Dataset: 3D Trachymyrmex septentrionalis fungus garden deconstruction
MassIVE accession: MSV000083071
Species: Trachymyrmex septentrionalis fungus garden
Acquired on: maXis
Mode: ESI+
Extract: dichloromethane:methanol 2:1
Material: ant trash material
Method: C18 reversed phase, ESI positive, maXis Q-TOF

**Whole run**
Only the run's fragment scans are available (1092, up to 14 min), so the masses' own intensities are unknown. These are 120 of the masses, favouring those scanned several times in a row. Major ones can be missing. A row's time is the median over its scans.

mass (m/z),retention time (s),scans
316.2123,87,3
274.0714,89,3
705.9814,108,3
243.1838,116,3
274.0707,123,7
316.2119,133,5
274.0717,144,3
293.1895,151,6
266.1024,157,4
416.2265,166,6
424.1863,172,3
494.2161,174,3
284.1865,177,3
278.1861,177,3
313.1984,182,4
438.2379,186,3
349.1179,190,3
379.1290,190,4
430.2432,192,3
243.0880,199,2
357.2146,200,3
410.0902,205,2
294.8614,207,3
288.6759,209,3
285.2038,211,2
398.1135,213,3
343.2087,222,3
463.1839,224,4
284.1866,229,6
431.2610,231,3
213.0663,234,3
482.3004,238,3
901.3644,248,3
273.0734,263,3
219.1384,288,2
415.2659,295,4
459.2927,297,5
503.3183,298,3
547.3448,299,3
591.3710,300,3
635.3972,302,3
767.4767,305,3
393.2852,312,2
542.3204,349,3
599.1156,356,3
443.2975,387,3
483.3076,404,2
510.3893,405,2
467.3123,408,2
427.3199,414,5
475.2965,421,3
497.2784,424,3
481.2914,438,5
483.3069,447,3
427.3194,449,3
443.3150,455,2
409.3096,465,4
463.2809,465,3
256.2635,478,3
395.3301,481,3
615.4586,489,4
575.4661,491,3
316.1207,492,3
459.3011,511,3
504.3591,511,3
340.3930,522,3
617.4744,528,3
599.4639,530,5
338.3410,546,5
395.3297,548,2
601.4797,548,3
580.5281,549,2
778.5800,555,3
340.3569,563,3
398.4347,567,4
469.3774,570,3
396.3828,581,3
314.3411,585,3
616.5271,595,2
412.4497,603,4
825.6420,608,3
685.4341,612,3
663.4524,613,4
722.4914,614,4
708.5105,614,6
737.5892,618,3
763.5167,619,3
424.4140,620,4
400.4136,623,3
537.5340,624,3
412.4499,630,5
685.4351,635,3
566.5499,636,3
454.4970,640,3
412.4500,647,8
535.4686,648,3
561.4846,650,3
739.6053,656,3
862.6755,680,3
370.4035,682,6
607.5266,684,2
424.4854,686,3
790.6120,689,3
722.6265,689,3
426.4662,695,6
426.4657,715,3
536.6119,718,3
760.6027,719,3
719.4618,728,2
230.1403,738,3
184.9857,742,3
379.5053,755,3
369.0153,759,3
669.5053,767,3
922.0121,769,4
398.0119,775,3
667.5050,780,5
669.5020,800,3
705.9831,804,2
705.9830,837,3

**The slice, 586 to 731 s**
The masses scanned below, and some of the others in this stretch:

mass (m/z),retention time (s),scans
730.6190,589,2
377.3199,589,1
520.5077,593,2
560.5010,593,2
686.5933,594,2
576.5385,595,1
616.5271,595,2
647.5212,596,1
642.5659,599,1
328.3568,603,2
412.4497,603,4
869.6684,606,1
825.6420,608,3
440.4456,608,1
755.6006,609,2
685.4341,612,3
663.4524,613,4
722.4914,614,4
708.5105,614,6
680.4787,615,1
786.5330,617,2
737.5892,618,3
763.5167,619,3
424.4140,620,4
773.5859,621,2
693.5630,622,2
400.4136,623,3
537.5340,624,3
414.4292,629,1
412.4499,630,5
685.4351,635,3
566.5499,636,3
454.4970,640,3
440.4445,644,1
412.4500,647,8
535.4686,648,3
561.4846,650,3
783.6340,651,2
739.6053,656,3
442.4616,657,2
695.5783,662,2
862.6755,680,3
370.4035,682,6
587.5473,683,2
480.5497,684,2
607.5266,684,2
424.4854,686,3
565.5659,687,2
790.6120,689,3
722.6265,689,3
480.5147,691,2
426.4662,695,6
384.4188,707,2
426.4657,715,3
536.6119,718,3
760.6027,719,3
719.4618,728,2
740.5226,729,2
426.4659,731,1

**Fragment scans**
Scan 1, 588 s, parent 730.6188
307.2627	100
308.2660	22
Ion formula probably C42H84NO8+. (p = 0.60).
Fragment ions: 307.2627 C20H35O2+
Possible structures for C42H80O8 [M+NH4]+ (probability): CCCCCC=CCC=CCCCCCCCC(=O)OCCOCCOCCOCCOCCOCCOCCCCCCCCCCCC (in silico), p=21%; other, p=79%

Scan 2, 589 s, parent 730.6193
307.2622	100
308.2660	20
Ion formula probably C42H84NO8+. (p = 0.60).
Fragment ions: 307.2622 C20H35O2+
Possible structures for C42H80O8 [M+NH4]+ (probability): CCCCCC=CCC=CCCCCCCCC(=O)OCCOCCOCCOCCOCCOCCOCCCCCCCCCCCC (in silico), p=21%; other, p=79%

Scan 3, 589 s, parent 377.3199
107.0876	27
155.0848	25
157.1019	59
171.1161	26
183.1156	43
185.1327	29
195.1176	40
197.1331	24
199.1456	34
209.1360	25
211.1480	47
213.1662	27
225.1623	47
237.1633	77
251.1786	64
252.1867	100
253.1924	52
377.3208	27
Ion formula probably C28H41+. (p = 0.73).
Fragment ions: 377.3208 precursor; 252.1867 C19H24+•; 251.1786 C19H23+; 237.1633 C18H21+; 211.1480 C16H19+; 197.1331 C15H17+; 195.1176 C15H15+; 185.1327 C14H17+; 157.1019 C12H13+
Possible structures (probability): CC(C)C(C)C=CC(C)C1CC=C2C3=C(CCC21C)C1(C)CCC(O)CC1=CC3 as [M+H-H2O]+, p=8%; CC(C)C(C)C=CC(C)C1CCC2C3=CC=C4C=CCCC4(C)C3=CCC21C as [M+H]+, p=7%; other, p=85%

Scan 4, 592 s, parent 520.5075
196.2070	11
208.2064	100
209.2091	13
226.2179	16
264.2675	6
Probably Cer 34:1;O2, C34H67NO3, as [M+H-H2O]+. (p = 0.78).
Fragment ions: 226.2179 C14H28NO+; 208.2064 C14H26N+; 196.2070 C13H26N+

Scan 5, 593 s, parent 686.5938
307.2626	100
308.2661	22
Ion formula probably C40H80NO7+. (p = 0.60).
Fragment ions: 307.2626 C20H35O2+
Possible structures for C40H76O7 [M+NH4]+ (probability): CCCCCC=CCC=CCCCCCCCC(=O)OCCOCCOCCOCCOCCOCCCCCCCCCCCC (in silico), p=19%; other, p=81%

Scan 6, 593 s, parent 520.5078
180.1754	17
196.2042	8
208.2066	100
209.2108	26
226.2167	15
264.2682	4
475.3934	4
Probably Cer 34:1;O2, C34H67NO3, as [M+H-H2O]+. (p = 0.72).
Fragment ions: 264.2682 C18H34N+; 226.2167 C14H28NO+; 208.2066 C14H26N+; 180.1754 C12H22N+

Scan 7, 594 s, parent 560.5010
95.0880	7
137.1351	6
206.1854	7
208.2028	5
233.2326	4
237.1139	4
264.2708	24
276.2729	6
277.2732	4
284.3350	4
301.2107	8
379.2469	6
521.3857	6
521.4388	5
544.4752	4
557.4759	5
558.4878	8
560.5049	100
The ion is C34H67NNaO3+. This ion alone may not settle the call.

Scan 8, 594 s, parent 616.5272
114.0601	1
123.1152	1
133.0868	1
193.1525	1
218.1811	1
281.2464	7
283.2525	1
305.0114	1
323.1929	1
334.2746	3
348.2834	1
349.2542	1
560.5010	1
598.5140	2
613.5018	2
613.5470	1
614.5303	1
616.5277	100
Ion formula probably C37H71NNaO4+. This ion alone may not settle the call.

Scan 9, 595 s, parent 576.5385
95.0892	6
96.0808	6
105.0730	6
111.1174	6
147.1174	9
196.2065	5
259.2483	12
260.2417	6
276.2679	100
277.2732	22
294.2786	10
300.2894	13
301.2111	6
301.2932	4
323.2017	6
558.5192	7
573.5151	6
Ion formula probably C37H70NO3+. A better scan would help confirm this. (p = 0.78).
Fragment ions: 300.2894 C18H38NO2+; 294.2786 C19H36NO+; 276.2679 C19H34N+; 196.2065 C13H26N+; 147.1174 C11H15+; 111.1174 C8H15+; 96.0808 C6H10N+

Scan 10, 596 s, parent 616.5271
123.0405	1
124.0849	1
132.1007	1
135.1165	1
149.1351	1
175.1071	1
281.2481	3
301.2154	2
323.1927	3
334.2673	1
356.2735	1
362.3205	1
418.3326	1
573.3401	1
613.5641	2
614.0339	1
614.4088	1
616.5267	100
Ion formula probably C37H71NNaO4+. This ion alone may not settle the call.

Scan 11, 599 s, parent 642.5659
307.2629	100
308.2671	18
Ion formula probably C38H76NO6+. (p = 0.73).
Fragment ions: 307.2629 C20H35O2+
Possible structures for C38H72O6 [M+NH4]+ (probability): CCCCCC=CCC=CCCCCCCCC(=O)OCCOCCOCCOCCOCCCCCCCCCCCC (in silico), p=10%; other, p=90%

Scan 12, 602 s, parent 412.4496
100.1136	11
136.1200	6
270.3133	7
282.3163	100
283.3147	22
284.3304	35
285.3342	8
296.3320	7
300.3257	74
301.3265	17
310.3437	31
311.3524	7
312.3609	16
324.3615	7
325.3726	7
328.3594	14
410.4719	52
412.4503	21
Ion formula probably C27H58NO+. A better scan would help confirm this. (p = 0.76).
Fragment ions: 412.4503 precursor; 328.3594 C21H46NO+ (C6H12 lost); 324.3615 C22H46N+ (C5H12O lost); 300.3257 C19H42NO+; 296.3320 C20H42N+; 284.3304 C19H42N+; 282.3163 C19H40N+

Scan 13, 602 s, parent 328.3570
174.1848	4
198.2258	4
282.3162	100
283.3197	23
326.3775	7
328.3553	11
C21H46NO+; most likely C21H45NO as [M+H]+. No structure assigned. A better scan would help confirm this. (p = 0.84).
Fragment ions: 328.3553 precursor; 282.3162 C19H40N+ (C2H6O lost); 174.1848 C10H24NO+

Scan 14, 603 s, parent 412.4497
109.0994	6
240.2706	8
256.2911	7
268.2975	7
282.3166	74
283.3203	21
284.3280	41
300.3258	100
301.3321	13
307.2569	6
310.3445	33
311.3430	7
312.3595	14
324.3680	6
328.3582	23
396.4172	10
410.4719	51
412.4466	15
Ion formula probably C27H58NO+. A better scan would help confirm this. (p = 0.76).
Fragment ions: 328.3582 C21H46NO+ (C6H12 lost); 300.3258 C19H42NO+; 282.3166 C19H40N+; 240.2706 C16H34N+

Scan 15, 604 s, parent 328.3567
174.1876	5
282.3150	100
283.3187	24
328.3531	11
C21H46NO+; most likely C21H45NO as [M+H]+. No structure assigned. A better scan would help confirm this. (p = 0.84).
Fragment ions: 282.3150 C19H40N+ (C2H6O lost)

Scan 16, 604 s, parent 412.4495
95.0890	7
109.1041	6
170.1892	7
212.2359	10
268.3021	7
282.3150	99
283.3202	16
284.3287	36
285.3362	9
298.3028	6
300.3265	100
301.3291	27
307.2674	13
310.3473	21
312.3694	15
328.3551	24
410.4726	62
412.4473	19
Ion formula probably C27H58NO+. A better scan would help confirm this. (p = 0.74).
Fragment ions: 310.3473 C21H44N+; 300.3265 C19H42NO+; 282.3150 C19H40N+; 268.3021 C18H38N+

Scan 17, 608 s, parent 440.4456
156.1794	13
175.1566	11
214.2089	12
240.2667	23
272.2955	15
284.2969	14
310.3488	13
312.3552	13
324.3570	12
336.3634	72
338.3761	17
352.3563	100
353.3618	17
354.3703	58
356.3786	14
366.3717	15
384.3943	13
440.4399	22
Ion formula probably C28H58NO2+. (p = 0.80).
Fragment ions: 352.3563 C23H46NO+ (C5H12O lost); 336.3634 C23H46N+; 310.3488 C21H44N+; 284.2969 C18H38NO+; 272.2955 C17H38NO+

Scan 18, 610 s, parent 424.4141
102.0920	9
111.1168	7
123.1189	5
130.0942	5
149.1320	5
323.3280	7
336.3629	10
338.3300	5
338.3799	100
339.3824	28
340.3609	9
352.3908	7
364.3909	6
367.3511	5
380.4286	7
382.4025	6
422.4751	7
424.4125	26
The ion is C27H54NO2+. (p = 0.95).
Fragment ions: 424.4125 precursor; 380.4286 C26H54N+ (CO2 lost); 340.3609 C22H46NO+ (C5H8O lost); 338.3799 C23H48N+ (C4H6O2 lost); 336.3629 C23H46N+ (C4H8O2 lost); 149.1320 C11H17+; 111.1168 C8H15+; 102.0920 C5H12NO+

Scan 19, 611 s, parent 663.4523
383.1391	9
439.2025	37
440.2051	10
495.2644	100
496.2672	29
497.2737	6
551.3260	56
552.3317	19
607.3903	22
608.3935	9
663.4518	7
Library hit: Tris(2,4-di-tert-butylphenyl)phosphate; C42H63O4P; [M+H]+; c1cc(C(C)(C)C)cc(C(C)(C)C)c1OP(=O)(Oc1ccc(C(C)(C)C)cc1C(C)(C)C)Oc1ccc(C(C)(C)C)cc1C(C)(C)C. Class: Organic acids and derivatives / Organic phosphoric acids and derivatives.
Fragment ions: 663.4518 precursor; 607.3903 C38H56O4P+ (C4H8 lost); 495.2644 C30H40O4P+; 439.2025 C26H32O4P+

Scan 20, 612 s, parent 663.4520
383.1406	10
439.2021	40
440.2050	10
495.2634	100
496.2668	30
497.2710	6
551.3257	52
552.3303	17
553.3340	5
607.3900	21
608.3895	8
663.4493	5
The ion is C42H64O4P+. A better scan would help confirm this.

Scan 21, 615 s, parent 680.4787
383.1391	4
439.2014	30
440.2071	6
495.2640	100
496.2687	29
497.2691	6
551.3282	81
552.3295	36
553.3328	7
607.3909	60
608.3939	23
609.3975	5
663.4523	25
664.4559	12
Comes out with scan 19, and together they fit one molecule, C42H63O4P, as [M+H]+ there and [M+NH4]+ here. That would make the ion C42H67NO4P+.
Fragment ions: 663.4523 C42H64O4P+ (NH3 lost); 607.3909 C38H56O4P+ (C4H11N lost); 551.3282 C34H48O4P+

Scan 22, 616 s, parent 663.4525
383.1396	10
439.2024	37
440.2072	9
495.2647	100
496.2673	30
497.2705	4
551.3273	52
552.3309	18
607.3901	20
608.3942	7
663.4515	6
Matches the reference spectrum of Tris(2,4-di-tert-butylphenyl)phosphate. Formula C42H63O4P, ion [M+H]+, structure CC(C)(C)c1ccc(OP(=O)(Oc2ccc(C(C)(C)C)cc2C(C)(C)C)Oc2ccc(C(C)(C)C)cc2C(C)(C)C)c(C(C)(C)C)c1. Belongs to Organic acids and derivatives > Organic phosphoric acids and derivatives.
Fragment ions: 663.4515 precursor; 607.3901 C38H56O4P+ (C4H8 lost); 551.3273 C34H48O4P+; 495.2647 C30H40O4P+; 439.2024 C26H32O4P+; 383.1396 C22H24O4P+

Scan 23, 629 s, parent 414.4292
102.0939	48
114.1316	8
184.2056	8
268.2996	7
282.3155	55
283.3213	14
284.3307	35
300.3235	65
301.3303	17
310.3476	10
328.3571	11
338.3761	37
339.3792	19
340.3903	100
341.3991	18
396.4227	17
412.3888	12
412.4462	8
The ion is C26H56NO2+.

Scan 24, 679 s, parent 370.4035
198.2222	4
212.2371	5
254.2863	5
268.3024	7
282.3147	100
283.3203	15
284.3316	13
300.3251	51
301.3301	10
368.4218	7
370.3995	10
The ion is C24H52NO+. (p = 0.99). Class: Organonitrogen compounds.
Fragment ions: 300.3251 C19H42NO+ (C5H10 lost); 284.3316 C19H42N+ (C5H10O lost); 282.3147 C19H40N+ (C5H12O lost); 268.3024 C18H38N+; 254.2863 C17H36N+; 212.2371 C14H30N+; 198.2222 C13H28N+

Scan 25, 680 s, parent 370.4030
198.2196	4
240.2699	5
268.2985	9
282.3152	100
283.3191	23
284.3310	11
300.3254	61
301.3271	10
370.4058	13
The ion is C24H52NO+. (p = 0.99). Class: Organonitrogen compounds.
Fragment ions: 370.4058 precursor; 300.3254 C19H42NO+ (C5H10 lost); 284.3310 C19H42N+ (C5H10O lost); 282.3152 C19H40N+ (C5H12O lost); 240.2699 C16H34N+

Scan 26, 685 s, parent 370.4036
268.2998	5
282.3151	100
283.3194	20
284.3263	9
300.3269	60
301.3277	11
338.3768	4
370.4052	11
The ion is C24H52NO+. (p = 0.99). Class: Organonitrogen compounds.
Fragment ions: 370.4052 precursor; 300.3269 C19H42NO+ (C5H10 lost); 282.3151 C19H40N+ (C5H12O lost); 268.2998 C18H38N+

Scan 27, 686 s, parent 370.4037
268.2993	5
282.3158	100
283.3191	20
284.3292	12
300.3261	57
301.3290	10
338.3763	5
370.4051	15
The ion is C24H52NO+. (p = 0.99). Class: Organonitrogen compounds.
Fragment ions: 370.4051 precursor; 300.3261 C19H42NO+ (C5H10 lost); 282.3158 C19H40N+ (C5H12O lost); 268.2993 C18H38N+

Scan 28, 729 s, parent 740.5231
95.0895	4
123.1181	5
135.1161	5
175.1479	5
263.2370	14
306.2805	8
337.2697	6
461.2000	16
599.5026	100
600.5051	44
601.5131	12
phosphatidylethanolamine; PE 36:4; C41H74NO8P; [M+H]+.
Fragment ions: 599.5026 C39H67O4+; 306.2805 C20H36NO+; 263.2370 C18H31O+; 175.1479 C13H19+; 123.1181 C9H15+

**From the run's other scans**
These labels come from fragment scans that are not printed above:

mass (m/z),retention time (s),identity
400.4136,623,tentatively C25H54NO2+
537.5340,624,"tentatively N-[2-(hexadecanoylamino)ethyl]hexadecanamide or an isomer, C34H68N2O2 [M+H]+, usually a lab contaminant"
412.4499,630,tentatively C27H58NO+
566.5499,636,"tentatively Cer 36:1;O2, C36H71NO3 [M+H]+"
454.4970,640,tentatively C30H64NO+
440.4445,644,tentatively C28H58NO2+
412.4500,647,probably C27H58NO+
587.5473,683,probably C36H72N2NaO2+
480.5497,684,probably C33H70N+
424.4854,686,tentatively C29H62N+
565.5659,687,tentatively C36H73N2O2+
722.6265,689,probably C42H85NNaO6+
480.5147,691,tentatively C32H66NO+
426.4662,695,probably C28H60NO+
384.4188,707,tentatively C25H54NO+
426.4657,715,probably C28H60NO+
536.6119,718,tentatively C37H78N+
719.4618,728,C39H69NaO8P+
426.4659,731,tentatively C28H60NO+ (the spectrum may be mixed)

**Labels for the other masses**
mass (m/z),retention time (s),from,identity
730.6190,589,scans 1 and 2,tentatively C42H84NO8+
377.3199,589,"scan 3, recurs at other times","tentatively C28H41+ (perhaps background, or a peak's tail)"
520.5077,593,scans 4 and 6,"likely Cer 34:1;O2, C34H67NO3 [M+H-H2O]+"
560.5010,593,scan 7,probably C34H67NNaO3+
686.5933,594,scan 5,tentatively C40H80NO7+
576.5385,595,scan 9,tentatively C37H70NO3+
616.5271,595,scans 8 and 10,tentatively C37H71NNaO4+
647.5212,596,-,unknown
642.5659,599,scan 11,tentatively C38H76NO6+
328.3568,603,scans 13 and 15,probably C21H45NO [M+H]+
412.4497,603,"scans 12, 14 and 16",tentatively C27H58NO+
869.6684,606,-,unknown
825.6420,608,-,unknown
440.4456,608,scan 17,tentatively C28H58NO2+
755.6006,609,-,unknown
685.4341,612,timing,"probably [M+Na]+ of the molecule that gives 663.4524 (putatively Tris(2,4-di-tert-butylphenyl)phosphate), usually a lab contaminant"
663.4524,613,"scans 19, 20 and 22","putatively Tris(2,4-di-tert-butylphenyl)phosphate, C42H63O4P [M+H]+, usually a lab contaminant"
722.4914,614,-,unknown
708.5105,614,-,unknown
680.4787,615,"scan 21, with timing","probably [M+NH4]+ of the molecule that gives 663.4524 (putatively Tris(2,4-di-tert-butylphenyl)phosphate), usually a lab contaminant"
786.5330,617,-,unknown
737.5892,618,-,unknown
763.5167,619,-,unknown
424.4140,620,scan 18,C27H54NO2+
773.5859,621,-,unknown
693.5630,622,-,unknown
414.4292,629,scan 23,probably C26H56NO2+
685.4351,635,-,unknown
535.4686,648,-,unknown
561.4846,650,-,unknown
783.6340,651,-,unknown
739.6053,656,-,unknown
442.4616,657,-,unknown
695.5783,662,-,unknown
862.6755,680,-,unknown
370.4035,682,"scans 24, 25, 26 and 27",C24H52NO+
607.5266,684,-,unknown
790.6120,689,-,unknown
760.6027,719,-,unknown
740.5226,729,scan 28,"PE 36:4, C41H74NO8P [M+H]+"

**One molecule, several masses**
- At 613 s, 3 masses probably come from one molecule, putatively Tris(2,4-di-tert-butylphenyl)phosphate (C42H63O4P), usually a lab contaminant: 663.4524 [M+H]+, 685.4341 [M+Na]+ and 680.4787 [M+NH4]+.